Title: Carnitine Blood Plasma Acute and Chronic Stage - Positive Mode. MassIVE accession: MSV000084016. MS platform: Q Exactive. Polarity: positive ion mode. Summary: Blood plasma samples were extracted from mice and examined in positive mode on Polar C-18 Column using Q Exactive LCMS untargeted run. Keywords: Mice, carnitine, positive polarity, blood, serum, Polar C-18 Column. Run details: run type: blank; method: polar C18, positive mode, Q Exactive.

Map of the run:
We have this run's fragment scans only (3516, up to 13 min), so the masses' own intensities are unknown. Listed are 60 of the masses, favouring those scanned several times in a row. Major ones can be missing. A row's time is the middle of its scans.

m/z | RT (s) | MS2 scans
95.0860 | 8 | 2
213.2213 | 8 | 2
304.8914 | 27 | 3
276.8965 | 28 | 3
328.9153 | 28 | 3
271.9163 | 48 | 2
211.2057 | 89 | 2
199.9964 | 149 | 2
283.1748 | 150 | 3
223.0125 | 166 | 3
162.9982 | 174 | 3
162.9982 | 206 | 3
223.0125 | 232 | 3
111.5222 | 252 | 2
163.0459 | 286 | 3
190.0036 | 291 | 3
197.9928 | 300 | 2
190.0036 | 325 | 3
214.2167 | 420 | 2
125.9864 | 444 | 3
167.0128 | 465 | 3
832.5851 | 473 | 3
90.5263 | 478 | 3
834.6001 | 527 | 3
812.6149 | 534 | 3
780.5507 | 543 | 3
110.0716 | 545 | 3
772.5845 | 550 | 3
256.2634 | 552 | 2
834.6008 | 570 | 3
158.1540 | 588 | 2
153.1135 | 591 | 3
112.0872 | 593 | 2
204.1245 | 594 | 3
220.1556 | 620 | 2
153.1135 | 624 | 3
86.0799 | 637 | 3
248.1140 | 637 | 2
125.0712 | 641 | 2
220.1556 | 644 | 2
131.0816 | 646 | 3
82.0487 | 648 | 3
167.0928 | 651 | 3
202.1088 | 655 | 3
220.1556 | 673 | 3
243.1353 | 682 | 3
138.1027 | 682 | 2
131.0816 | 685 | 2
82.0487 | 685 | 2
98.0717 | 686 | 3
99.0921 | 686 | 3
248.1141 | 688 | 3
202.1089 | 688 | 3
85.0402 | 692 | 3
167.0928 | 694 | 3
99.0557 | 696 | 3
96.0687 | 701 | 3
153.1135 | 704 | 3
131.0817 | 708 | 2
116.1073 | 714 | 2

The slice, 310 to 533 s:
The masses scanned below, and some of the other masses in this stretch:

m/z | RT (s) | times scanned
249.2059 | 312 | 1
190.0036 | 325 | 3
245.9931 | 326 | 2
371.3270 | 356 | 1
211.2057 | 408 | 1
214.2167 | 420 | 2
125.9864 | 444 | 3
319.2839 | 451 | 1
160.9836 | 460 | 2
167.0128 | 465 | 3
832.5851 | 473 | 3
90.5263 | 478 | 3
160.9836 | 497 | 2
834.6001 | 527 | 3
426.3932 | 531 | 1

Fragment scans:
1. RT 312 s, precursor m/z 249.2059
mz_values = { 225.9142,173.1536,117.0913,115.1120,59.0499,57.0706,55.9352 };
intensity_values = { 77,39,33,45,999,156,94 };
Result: C13H29O4+; most likely C13H28O4 as [M+H]+. No structure assigned.
Chance of each structure for C13H28O4 [M+H]+: Tri(propylene glycol) butyl ether, CCCCOCC(C)OCC(C)OCC(C)O, p=0.11; 2-[2-(2-butoxypropoxy)propoxy]propan-1-ol, CCCCOC(C)COC(C)COC(C)CO, p=0.04; 3-[3-(3-butoxypropoxy)propoxy]propan-1-ol, CCCCOCCCOCCCOCCCO, p=0.03; other, p=0.82
Peaks: 115.1120 C7H15O+; 59.0499 C3H7O+; 57.0706 C4H9+

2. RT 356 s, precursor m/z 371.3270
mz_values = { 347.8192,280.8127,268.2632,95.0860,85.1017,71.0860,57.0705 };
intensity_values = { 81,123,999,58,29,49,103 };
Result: The ion is C21H43N2O3+.
Peaks: 268.2632 C17H34NO+; 95.0860 C7H11+; 71.0860 C5H11+; 57.0705 C4H9+

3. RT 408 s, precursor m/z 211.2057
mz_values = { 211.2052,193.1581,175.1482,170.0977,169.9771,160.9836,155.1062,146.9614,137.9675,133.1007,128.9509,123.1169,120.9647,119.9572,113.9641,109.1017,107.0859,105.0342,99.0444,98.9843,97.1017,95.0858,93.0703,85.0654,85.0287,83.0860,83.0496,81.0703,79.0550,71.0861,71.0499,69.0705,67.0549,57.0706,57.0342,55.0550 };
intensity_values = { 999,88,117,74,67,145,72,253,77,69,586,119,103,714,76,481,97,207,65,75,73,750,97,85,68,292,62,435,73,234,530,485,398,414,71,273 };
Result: The ion is C14H27O+.
Chance of each structure for C14H28O2 [M+H-H2O]+: Myristic acid, CCCCCCCCCCCCCC(=O)O, p=0.28; 1-hydroxytetradecan-4-one, CCCCCCCCCCC(=O)CCCO, p=0.12; dodecanoyl monoethanol, CCCCCCCCCCCC(=O)CCO, p=0.05; CCCCCCCCCCC(=O)CC(C)O (in silico), p=0.05; other, p=0.50
Peaks: 211.2052 C14H27O+ (precursor); 123.1169 C9H15+; 109.1017 C8H13+; 107.0859 C8H11+; 97.1017 C7H13+; 95.0858 C7H11+; 93.0703 C7H9+; 85.0654 C5H9O+; 83.0860 C6H11+; 83.0496 C5H7O+; 81.0703 C6H9+; 79.0550 C6H7+; 71.0861 C5H11+; 71.0499 C4H7O+; 69.0705 C5H9+; 67.0549 C5H7+; 57.0706 C4H9+; 57.0342 C3H5O+; 55.0550 C4H7+

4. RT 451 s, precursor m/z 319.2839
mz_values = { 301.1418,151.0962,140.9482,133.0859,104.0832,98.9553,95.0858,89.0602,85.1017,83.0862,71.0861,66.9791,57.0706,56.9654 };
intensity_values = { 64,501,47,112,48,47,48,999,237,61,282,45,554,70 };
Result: [M+H]+ of Triethylene Glycol Monododecyl Ether (C18H38O4); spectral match. CCCCCCCCCCCCOCCOCCOCCO Branching and double-bond position are not determined by this spectrum.
Peaks: 151.0962 C6H15O4+; 85.1017 C6H13+; 71.0861 C5H11+; 57.0706 C4H9+

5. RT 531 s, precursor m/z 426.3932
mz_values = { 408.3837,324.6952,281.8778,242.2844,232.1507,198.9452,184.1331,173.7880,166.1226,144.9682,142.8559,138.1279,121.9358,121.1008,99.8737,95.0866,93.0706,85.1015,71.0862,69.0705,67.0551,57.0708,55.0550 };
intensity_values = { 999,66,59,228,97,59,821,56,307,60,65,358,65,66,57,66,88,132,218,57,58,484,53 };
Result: C26H52NO3+; most likely C26H51NO3 as [M+H]+. No structure assigned.
Chance of each structure for C26H51NO3 [M+H]+: CCCCCCCCCCCCCCCCNC(=O)CCCCCCCCC(=O)O (in silico), p=0.20; other, p=0.80
Peaks: 408.3837 C26H50NO2+; 242.2844 C16H36N+; 184.1331 C10H18NO2+; 166.1226 C10H16NO+; 138.1279 C9H16N+; 121.1008 C9H13+; 95.0866 C7H11+; 93.0706 C7H9+; 85.1015 C6H13+; 71.0862 C5H11+; 69.0705 C5H9+; 67.0551 C5H7+; 57.0708 C4H9+; 55.0550 C4H7+

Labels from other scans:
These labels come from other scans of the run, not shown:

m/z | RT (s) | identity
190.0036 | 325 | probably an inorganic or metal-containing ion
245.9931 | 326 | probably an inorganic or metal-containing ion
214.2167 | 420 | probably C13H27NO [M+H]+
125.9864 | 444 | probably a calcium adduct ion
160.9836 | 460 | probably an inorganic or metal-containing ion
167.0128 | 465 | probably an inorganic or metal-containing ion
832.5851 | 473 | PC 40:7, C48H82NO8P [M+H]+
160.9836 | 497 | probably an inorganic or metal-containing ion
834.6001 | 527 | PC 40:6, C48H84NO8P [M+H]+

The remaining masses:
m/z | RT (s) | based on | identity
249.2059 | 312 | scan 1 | probably C13H28O4 [M+H]+
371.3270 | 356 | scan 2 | C21H43N2O3+
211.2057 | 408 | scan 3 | C14H27O+
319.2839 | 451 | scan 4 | putatively Triethylene Glycol Monododecyl Ether or an isomer, C18H38O4 [M+H]+, usually a lab contaminant
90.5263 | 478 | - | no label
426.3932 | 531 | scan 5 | probably C26H51NO3 [M+H]+